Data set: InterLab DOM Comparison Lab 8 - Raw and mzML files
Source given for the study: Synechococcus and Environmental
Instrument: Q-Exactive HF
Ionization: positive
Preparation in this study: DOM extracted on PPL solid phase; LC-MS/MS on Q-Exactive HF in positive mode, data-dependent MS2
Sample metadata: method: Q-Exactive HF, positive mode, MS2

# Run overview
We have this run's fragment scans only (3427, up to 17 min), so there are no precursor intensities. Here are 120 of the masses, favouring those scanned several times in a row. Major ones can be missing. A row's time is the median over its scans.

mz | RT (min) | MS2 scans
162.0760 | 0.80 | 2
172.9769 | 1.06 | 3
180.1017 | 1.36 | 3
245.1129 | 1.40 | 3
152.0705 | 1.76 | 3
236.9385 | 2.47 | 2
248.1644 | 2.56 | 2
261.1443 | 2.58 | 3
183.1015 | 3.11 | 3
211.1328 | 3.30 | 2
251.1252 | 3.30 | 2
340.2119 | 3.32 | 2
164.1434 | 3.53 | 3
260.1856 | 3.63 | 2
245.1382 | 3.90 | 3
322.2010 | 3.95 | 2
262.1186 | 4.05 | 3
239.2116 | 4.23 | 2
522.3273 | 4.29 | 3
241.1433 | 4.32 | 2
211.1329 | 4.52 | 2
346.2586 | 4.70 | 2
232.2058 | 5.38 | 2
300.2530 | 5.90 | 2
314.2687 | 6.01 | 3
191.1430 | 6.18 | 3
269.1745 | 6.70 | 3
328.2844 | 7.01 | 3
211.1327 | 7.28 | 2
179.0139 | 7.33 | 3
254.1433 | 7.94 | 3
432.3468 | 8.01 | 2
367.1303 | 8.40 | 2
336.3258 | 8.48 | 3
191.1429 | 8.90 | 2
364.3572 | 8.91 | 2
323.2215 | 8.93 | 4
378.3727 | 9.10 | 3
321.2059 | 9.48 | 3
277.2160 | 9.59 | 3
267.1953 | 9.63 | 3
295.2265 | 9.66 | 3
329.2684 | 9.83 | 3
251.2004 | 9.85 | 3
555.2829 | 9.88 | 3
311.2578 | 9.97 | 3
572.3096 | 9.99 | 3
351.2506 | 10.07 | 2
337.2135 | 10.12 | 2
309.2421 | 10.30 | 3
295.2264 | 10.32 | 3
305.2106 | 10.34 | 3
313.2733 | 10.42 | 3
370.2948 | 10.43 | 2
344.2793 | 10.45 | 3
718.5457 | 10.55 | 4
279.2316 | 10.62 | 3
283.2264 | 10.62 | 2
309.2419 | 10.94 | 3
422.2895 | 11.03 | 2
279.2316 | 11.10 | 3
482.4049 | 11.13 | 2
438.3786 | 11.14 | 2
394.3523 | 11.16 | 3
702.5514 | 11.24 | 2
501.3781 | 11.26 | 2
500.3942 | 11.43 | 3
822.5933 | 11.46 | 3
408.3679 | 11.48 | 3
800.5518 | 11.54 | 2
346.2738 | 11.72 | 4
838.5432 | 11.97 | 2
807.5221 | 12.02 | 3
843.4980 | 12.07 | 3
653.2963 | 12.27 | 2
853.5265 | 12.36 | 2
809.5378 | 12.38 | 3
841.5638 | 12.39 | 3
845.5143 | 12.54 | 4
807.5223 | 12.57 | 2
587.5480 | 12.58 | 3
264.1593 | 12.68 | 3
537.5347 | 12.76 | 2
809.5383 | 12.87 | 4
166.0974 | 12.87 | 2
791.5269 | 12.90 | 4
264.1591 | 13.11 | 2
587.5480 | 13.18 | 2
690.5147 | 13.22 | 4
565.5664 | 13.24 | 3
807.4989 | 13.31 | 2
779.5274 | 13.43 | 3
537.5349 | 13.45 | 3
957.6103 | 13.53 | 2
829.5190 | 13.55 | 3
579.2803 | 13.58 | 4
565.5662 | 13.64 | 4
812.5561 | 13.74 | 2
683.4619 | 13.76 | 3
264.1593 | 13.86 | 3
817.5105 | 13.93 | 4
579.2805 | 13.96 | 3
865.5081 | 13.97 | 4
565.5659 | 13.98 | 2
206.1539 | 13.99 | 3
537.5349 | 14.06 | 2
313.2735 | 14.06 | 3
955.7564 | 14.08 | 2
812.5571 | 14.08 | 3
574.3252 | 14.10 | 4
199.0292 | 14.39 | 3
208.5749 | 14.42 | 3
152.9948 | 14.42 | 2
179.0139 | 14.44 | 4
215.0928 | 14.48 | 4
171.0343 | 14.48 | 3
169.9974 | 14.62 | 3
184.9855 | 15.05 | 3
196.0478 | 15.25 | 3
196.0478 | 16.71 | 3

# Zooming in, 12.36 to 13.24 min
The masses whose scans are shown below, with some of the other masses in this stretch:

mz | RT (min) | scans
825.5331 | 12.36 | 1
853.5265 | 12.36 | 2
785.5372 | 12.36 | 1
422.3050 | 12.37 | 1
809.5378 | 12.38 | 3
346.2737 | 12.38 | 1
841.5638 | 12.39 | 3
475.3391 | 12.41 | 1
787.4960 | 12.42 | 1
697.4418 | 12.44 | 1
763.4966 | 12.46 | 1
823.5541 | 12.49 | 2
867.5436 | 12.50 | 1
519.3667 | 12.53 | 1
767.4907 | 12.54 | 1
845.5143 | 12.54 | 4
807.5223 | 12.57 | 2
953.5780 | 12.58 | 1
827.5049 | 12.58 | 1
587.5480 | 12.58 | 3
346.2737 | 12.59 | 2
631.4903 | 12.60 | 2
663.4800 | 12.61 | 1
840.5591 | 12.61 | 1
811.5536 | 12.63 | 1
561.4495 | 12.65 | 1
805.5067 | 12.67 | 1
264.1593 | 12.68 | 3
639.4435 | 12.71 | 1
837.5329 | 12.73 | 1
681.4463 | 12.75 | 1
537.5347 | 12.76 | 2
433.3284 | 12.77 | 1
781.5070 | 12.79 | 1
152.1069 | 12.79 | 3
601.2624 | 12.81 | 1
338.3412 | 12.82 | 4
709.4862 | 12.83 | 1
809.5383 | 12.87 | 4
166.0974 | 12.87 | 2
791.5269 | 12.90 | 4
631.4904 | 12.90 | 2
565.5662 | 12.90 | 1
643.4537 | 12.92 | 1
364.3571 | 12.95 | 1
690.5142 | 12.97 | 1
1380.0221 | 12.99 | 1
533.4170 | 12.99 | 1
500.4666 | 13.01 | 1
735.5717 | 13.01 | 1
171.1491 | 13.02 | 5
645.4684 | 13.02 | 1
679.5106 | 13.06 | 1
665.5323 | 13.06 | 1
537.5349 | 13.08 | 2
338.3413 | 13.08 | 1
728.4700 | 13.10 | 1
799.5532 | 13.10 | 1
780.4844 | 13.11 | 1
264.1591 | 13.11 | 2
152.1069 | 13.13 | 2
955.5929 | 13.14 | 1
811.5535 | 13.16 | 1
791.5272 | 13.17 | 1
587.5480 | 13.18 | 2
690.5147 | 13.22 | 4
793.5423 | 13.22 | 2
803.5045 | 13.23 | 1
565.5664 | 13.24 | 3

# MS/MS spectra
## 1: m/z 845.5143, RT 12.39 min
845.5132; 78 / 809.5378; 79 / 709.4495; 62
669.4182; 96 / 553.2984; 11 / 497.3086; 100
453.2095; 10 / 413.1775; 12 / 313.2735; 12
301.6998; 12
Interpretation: Unassigned.

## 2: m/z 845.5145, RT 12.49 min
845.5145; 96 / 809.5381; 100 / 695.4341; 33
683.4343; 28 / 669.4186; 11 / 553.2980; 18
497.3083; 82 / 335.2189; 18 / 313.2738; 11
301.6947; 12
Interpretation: Losses from the precursor: HCl to 809.5381.

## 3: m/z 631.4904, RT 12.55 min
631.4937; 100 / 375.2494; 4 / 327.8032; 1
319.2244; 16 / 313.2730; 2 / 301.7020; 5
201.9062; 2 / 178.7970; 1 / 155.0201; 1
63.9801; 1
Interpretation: Ion formula probably C37H68NaO6+.
Assigned peaks: 631.4937 = C37H68NaO6+ precursor | 319.2244 = C18H32NaO3+

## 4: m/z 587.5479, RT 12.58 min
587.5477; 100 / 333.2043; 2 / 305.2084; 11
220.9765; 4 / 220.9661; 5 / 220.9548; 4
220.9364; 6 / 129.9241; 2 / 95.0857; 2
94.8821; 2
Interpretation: Ion formula C36H72N2NaO2+; adduct and structure open. This ion alone may not settle the call.

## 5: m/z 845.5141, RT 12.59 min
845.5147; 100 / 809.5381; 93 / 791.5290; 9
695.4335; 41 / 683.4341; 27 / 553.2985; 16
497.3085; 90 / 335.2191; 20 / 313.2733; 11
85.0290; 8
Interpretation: Losses from the precursor: HCl to 809.5381. Low-mass fragments fit 85.0290 C4H5O2+.

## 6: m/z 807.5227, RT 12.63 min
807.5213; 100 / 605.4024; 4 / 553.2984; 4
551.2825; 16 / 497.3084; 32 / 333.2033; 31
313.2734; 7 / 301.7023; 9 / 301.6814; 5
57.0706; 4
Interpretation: Ion formula probably C43H76NaO12+. Estimated probability 0.69.
Assigned peaks: 807.5213 = C43H76NaO12+ precursor | 605.4024 = C33H58NaO8+ | 553.2984 = C27H46NaO10+ | 551.2825 = C27H44NaO10+ | 497.3084 = C25H46NaO8+ | 333.2033 = C18H30NaO4+ | 313.2734 = C19H37O3+ | 57.0706 = C4H9+

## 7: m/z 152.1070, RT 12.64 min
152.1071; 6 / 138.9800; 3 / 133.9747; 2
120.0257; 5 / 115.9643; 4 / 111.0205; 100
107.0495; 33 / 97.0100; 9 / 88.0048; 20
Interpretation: Ion formula probably C9H14NO+. Much of the strong signal is not assigned to this ion.

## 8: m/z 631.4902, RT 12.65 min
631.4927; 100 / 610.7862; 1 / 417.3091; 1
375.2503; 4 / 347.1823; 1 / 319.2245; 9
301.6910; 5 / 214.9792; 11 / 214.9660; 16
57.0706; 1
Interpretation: Ion formula C37H68NaO6+; adduct and structure open. A better scan would help confirm this.

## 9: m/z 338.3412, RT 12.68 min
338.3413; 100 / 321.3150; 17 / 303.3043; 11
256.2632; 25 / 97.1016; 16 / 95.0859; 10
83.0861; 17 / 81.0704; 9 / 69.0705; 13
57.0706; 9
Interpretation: A weak lead: FA 22:1 amide, C22H43NO, [M+H]+. Estimated probability 0.68.
Assigned peaks: 338.3413 = C22H44NO+ precursor | 321.3150 = C22H41O+ | 303.3043 = C22H39+ | 256.2632 = C16H34NO+ | 97.1016 = C7H13+ | 95.0859 = C7H11+ | 83.0861 = C6H11+ | 81.0704 = C6H9+ | 69.0705 = C5H9+ | 57.0706 = C4H9+

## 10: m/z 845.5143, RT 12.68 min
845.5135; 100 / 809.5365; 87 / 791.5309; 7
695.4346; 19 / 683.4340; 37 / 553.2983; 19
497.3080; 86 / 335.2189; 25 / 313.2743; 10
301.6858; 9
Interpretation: No annotation.

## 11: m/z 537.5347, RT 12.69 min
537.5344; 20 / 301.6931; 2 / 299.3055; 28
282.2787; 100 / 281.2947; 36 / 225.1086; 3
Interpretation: [M+H]+ of C34H68N2O2; probably N-[2-(hexadecanoylamino)ethyl]hexadecanamide, CCCCCCCCCCCCCCCC(=O)NCCNC(=O)CCCCCCCCCCCCCCC or a near isomer. Estimated probability 0.72. Likely class: Fatty Acyls.
Assigned peaks: 537.5344 = C34H69N2O2+ precursor | 299.3055 = C18H39N2O+ | 282.2787 = C18H36NO+ | 281.2947 = C18H37N2+

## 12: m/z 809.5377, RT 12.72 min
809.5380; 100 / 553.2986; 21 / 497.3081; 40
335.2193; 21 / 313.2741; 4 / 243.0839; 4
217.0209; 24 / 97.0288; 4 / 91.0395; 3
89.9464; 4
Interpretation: Low-mass fragments fit 97.0288 C5H5O2+, 91.0395 C3H7O3+.

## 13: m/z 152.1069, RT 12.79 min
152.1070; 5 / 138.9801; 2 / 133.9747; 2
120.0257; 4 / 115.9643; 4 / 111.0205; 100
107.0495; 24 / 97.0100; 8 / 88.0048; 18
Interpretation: Ion formula probably C9H14NO+. Much of the strong signal is not assigned to this ion.

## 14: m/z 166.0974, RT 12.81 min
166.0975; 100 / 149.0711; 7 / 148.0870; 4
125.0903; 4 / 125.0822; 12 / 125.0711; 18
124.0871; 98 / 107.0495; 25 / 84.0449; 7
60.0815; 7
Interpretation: C8H12N3O+; most likely C8H11N3O as [M+H]+. No structure assigned. Estimated probability 0.87.
Possible structures for C8H11N3O [M+H]+ (probability): N-(2,5-dimethylpyrimidin-4-yl)acetamide, CC(=O)Nc1nc(C)ncc1C (in silico) (0.09) | CC(=O)Nc1cnc(C)nc1C (in silico) (0.04) | CC(=O)Nc1nc(C)cnc1C (in silico) (0.04) | not listed (0.83)
Assigned peaks: 166.0975 = C8H12N3O+ precursor | 149.0711 = C8H9N2O+ | 148.0870 = C8H10N3+ | 125.0711 = C6H9N2O+ | 124.0871 = C6H10N3+ | 107.0495 = C7H7O+ | 84.0449 = C4H6NO+

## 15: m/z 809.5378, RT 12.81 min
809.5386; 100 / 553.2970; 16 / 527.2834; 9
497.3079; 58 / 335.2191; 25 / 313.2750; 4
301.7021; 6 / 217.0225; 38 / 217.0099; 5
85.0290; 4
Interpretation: Not annotated.

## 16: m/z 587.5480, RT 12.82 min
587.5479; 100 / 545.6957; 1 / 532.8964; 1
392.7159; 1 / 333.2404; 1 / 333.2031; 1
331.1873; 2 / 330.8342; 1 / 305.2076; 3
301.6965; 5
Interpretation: Ion formula C36H72N2NaO2+; adduct and structure open. This ion alone may not settle the call.

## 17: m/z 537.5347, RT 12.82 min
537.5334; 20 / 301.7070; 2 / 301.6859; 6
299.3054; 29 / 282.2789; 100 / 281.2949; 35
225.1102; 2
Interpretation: [M+H]+ of C34H68N2O2; probably N-[2-(hexadecanoylamino)ethyl]hexadecanamide, CCCCCCCCCCCCCCCC(=O)NCCNC(=O)CCCCCCCCCCCCCCC or a near isomer. Estimated probability 0.72. Likely class: Fatty Acyls.
Assigned peaks: 537.5334 = C34H69N2O2+ precursor | 299.3054 = C18H39N2O+ | 282.2789 = C18H36NO+ | 281.2949 = C18H37N2+

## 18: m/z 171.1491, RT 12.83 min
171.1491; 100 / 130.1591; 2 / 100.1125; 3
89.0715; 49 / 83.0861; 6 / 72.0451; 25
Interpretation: C9H19N2O+; most likely C9H18N2O as [M+H]+. No structure assigned. Estimated probability 0.90.
Possible structures for C9H18N2O [M+H]+ (probability): 3-Cyclohexyl-1,1-dimethylurea, CN(C)C(=O)NC1CCCCC1 (0.28) | not listed (0.72)
Assigned peaks: 171.1491 = C9H19N2O+ precursor | 100.1125 = C6H14N+ | 89.0715 = C3H9N2O+ | 83.0861 = C6H11+ | 72.0451 = C3H6NO+

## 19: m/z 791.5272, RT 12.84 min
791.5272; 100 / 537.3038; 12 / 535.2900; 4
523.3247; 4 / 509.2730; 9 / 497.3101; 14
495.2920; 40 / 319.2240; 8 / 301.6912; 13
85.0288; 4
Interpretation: Low-mass fragments fit 85.0288 C4H5O2+.

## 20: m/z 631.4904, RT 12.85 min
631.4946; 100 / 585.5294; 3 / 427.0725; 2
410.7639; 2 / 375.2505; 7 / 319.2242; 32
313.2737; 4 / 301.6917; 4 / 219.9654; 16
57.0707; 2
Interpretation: Ion formula probably C37H68NaO6+.
Assigned peaks: 631.4946 = C37H68NaO6+ precursor | 375.2505 = C21H36NaO4+ | 319.2242 = C18H32NaO3+ | 313.2737 = C19H37O3+ | 57.0707 = C4H9+

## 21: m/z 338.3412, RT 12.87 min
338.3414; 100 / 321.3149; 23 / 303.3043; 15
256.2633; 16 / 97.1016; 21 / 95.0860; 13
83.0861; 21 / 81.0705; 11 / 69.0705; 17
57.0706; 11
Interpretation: C22H44NO+; most likely C22H43NO as [M+H]+. No structure assigned. Estimated probability 0.95. Likely class: Fatty Acyls.
Assigned peaks: 338.3414 = C22H44NO+ precursor | 321.3149 = C22H41O+ | 303.3043 = C22H39+ | 256.2633 = C16H34NO+ | 97.1016 = C7H13+ | 95.0860 = C7H11+ | 83.0861 = C6H11+ | 81.0705 = C6H9+ | 69.0705 = C5H9+ | 57.0706 = C4H9+

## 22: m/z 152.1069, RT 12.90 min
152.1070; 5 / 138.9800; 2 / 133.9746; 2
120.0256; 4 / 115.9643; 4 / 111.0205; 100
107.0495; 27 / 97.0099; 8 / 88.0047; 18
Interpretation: Ion formula probably C9H14NO+. Much of the strong signal is not assigned to this ion.

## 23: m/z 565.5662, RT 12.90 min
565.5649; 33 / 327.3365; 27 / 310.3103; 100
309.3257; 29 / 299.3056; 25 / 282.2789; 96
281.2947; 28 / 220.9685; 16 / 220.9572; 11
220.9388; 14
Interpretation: [M+H]+ of C36H72N2O2; probably N-[2-(hexadecanoylamino)ethyl]octadecanamide, CCCCCCCCCCCCCCCCCC(=O)NCCNC(=O)CCCCCCCCCCCCCCC or a near isomer. Estimated probability 0.71.
Assigned peaks: 565.5649 = C36H73N2O2+ precursor | 327.3365 = C20H43N2O+ | 310.3103 = C20H40NO+ | 299.3056 = C18H39N2O+ | 282.2789 = C18H36NO+ | 281.2947 = C18H37N2+

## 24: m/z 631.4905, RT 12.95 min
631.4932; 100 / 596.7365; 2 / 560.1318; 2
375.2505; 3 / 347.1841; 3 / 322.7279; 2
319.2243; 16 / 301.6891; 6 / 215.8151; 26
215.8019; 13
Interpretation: Ion formula C37H68NaO6+; adduct and structure open.

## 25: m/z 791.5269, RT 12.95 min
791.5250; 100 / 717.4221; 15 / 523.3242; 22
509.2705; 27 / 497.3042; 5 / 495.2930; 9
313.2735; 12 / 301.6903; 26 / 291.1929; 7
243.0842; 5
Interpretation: Not annotated.

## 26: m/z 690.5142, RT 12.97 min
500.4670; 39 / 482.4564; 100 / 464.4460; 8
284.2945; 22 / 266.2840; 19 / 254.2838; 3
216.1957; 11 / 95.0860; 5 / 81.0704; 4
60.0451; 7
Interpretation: Probably HexCer 31:1;O4, C37H71NO10, as [M+H]+. Estimated probability 0.80.
Assigned peaks: 500.4670 = C30H62NO4+ | 482.4564 = C30H60NO3+ | 464.4460 = C30H58NO2+ | 284.2945 = C18H38NO+ | 266.2840 = C18H36N+ | 216.1957 = C12H26NO2+ | 95.0860 = C7H11+ | 60.0451 = C2H6NO+

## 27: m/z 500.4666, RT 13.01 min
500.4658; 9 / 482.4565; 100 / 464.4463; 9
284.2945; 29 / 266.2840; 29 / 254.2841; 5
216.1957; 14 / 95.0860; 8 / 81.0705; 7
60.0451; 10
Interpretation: Ion formula C30H62NO4+; adduct and structure open. Estimated probability 1.00. Likely class: Sphingolipids.
Assigned peaks: 500.4658 = C30H62NO4+ precursor | 482.4565 = C30H60NO3+ | 464.4463 = C30H58NO2+ | 284.2945 = C18H38NO+ | 266.2840 = C18H36N+ | 254.2841 = C17H36N+ | 216.1957 = C12H26NO2+ | 95.0860 = C7H11+ | 81.0705 = C6H9+ | 60.0451 = C2H6NO+

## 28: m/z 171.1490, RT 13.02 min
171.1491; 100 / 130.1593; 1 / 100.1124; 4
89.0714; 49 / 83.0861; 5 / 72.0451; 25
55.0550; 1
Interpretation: C9H19N2O+; most likely C9H18N2O as [M+H]+. No structure assigned. Estimated probability 0.90.
Possible structures for C9H18N2O [M+H]+ (probability): 3-Cyclohexyl-1,1-dimethylurea, CN(C)C(=O)NC1CCCCC1 (0.28) | not listed (0.72)
Assigned peaks: 171.1491 = C9H19N2O+ precursor | 100.1124 = C6H14N+ | 89.0714 = C3H9N2O+ | 83.0861 = C6H11+ | 72.0451 = C3H6NO+

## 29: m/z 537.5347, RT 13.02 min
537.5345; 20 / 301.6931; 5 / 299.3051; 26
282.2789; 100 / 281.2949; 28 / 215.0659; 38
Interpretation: [M+H]+ of C34H68N2O2; probably N-[2-(hexadecanoylamino)ethyl]hexadecanamide, CCCCCCCCCCCCCCCC(=O)NCCNC(=O)CCCCCCCCCCCCCCC or a near isomer. Estimated probability 0.71. Likely class: Fatty Acyls.
Assigned peaks: 537.5345 = C34H69N2O2+ precursor | 282.2789 = C18H36NO+ | 281.2949 = C18H37N2+

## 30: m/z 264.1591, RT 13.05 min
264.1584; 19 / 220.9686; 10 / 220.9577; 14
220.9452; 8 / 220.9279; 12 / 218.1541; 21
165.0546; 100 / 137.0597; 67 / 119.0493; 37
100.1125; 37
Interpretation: C15H22NO3+; most likely C15H21NO3 as [M+H]+. No structure assigned. Estimated probability 0.96. Likely class: Carboxylic acids and derivatives.
Possible structures for C15H21NO3 [M+H]+ (probability): 2-(cyclohexylamino)-2-(4-hydroxyphenyl)propanoic acid, CC(NC1CCCCC1)(C(=O)O)c1ccc(O)cc1 (0.21) | not listed (0.79)
Assigned peaks: 264.1584 = C15H22NO3+ precursor | 218.1541 = C14H20NO+ | 165.0546 = C9H9O3+ | 137.0597 = C8H9O2+ | 119.0493 = C8H7O+ | 100.1125 = C6H14N+

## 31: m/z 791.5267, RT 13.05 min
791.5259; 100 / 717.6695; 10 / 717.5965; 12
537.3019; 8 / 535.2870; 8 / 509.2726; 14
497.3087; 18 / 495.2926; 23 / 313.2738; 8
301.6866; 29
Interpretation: Unknown.

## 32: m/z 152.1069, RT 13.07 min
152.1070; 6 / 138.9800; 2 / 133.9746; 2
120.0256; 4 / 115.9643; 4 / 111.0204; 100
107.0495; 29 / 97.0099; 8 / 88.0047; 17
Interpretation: Ion formula probably C9H14NO+. Much of the strong signal is not assigned to this ion.

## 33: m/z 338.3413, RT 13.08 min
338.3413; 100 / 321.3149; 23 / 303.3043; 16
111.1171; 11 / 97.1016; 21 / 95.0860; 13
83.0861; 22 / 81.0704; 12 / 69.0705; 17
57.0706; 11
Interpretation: C22H44NO+; most likely C22H43NO as [M+H]+. No structure assigned. Estimated probability 0.95. Likely class: Fatty Acyls.
Assigned peaks: 338.3413 = C22H44NO+ precursor | 321.3149 = C22H41O+ | 303.3043 = C22H39+ | 111.1171 = C8H15+ | 97.1016 = C7H13+ | 95.0860 = C7H11+ | 83.0861 = C6H11+ | 81.0704 = C6H9+ | 69.0705 = C5H9+ | 57.0706 = C4H9+

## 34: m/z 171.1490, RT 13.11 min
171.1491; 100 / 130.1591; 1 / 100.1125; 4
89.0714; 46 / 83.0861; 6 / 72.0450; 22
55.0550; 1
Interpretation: C9H19N2O+; most likely C9H18N2O as [M+H]+. No structure assigned. Estimated probability 0.90.
Possible structures for C9H18N2O [M+H]+ (probability): 3-Cyclohexyl-1,1-dimethylurea, CN(C)C(=O)NC1CCCCC1 (0.28) | not listed (0.72)
Assigned peaks: 171.1491 = C9H19N2O+ precursor | 100.1125 = C6H14N+ | 89.0714 = C3H9N2O+ | 83.0861 = C6H11+ | 72.0450 = C3H6NO+

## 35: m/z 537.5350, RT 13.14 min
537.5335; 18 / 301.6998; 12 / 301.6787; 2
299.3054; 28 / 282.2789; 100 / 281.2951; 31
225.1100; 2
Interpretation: [M+H]+ of C34H68N2O2; probably N-[2-(hexadecanoylamino)ethyl]hexadecanamide, CCCCCCCCCCCCCCCC(=O)NCCNC(=O)CCCCCCCCCCCCCCC or a near isomer. Estimated probability 0.71. Likely class: Fatty Acyls.
Assigned peaks: 537.5335 = C34H69N2O2+ precursor | 299.3054 = C18H39N2O+ | 282.2789 = C18H36NO+ | 281.2951 = C18H37N2+

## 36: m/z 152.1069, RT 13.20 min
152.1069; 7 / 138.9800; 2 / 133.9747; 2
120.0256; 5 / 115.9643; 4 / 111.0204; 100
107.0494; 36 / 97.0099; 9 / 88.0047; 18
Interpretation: Ion formula probably C9H14NO+. Much of the strong signal is not assigned to this ion.

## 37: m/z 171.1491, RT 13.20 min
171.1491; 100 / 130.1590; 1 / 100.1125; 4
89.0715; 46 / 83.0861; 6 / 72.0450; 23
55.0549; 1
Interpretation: C9H19N2O+; most likely C9H18N2O as [M+H]+. No structure assigned. Estimated probability 0.90.
Possible structures for C9H18N2O [M+H]+ (probability): 3-Cyclohexyl-1,1-dimethylurea, CN(C)C(=O)NC1CCCCC1 (0.28) | not listed (0.72)
Assigned peaks: 171.1491 = C9H19N2O+ precursor | 100.1125 = C6H14N+ | 89.0715 = C3H9N2O+ | 83.0861 = C6H11+ | 72.0450 = C3H6NO+

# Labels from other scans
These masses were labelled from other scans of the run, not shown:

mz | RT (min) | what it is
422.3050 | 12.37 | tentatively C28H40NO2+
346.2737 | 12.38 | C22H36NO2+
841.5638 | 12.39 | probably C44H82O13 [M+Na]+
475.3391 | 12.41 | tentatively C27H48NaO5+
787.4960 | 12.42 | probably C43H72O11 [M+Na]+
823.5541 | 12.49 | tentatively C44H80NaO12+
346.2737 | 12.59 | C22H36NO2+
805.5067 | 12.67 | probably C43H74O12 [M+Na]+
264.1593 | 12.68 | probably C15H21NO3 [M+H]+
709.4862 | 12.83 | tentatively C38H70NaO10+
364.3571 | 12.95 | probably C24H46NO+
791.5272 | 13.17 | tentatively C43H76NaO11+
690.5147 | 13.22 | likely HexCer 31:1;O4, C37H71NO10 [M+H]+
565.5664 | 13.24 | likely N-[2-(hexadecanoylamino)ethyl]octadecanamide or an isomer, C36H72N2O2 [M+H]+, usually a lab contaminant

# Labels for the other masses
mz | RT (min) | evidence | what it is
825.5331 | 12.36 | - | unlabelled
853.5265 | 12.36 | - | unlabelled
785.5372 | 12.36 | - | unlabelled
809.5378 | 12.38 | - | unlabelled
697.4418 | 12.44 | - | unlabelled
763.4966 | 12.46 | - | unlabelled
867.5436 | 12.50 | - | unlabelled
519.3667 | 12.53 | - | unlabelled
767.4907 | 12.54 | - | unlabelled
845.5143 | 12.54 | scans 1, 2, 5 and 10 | unlabelled
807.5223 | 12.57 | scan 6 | tentatively C43H76NaO12+
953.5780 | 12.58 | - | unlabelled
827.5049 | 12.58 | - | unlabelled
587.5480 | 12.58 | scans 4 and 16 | probably C36H72N2NaO2+
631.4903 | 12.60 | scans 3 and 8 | tentatively C37H68NaO6+
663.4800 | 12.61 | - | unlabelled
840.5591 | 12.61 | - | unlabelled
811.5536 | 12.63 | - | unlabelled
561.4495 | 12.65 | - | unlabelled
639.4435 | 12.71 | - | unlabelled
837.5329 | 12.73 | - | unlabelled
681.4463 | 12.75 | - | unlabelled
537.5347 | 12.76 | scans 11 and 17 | likely N-[2-(hexadecanoylamino)ethyl]hexadecanamide or an isomer, C34H68N2O2 [M+H]+, usually a lab contaminant
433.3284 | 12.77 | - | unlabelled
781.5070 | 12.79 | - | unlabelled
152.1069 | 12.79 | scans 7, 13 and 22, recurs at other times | tentatively C9H14NO+ (the spectrum may be mixed) (perhaps background, or a peak's tail)
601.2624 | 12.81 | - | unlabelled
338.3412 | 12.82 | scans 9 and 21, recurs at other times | tentatively FA 22:1 amide, C22H43NO [M+H]+, usually a lab contaminant (perhaps background, or a peak's tail)
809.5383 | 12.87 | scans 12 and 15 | unlabelled
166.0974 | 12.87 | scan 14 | probably C8H11N3O [M+H]+
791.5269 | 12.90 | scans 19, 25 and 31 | unlabelled
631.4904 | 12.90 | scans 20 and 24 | tentatively C37H68NaO6+
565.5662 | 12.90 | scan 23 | likely N-[2-(hexadecanoylamino)ethyl]octadecanamide or an isomer, C36H72N2O2 [M+H]+, usually a lab contaminant
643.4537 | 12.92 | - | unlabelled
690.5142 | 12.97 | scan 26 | likely HexCer 31:1;O4, C37H71NO10 [M+H]+
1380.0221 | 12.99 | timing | probably [2M+H]+ of the molecule that gives 690.5142 (likely HexCer 31:1;O4)
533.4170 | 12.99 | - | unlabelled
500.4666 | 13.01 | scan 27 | C30H62NO4+
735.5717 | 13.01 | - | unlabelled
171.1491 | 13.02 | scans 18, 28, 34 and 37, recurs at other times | probably C9H18N2O [M+H]+ (perhaps background, or a peak's tail)
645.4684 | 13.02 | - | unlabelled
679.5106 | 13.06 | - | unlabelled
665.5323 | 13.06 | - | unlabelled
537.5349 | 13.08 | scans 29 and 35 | likely N-[2-(hexadecanoylamino)ethyl]hexadecanamide or an isomer, C34H68N2O2 [M+H]+, usually a lab contaminant
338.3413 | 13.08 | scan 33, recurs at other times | probably C22H43NO [M+H]+ (perhaps background, or a peak's tail)
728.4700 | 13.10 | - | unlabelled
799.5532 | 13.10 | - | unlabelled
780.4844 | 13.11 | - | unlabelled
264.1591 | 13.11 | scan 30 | probably C15H21NO3 [M+H]+
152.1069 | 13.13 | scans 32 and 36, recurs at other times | tentatively C9H14NO+ (the spectrum may be mixed) (perhaps background, or a peak's tail)
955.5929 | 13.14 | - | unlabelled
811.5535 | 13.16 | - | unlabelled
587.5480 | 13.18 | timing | probably [M+Na]+ of the molecule that gives 565.5664 (likely N-[2-(hexadecanoylamino)ethyl]octadecanamide or an isomer), usually a lab contaminant
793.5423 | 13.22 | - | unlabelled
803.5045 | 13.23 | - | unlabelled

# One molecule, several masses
- At 12.97 min, 2 masses probably come from one molecule, likely HexCer 31:1;O4 (C37H71NO10): 690.5142 [M+H]+ and 1380.0221 [2M+H]+.
- At 13.24 min, 2 masses probably come from one molecule, likely N-[2-(hexadecanoylamino)ethyl]octadecanamide or an isomer (C36H72N2O2), usually a lab contaminant: 565.5664 [M+H]+ and 587.5480 [M+Na]+.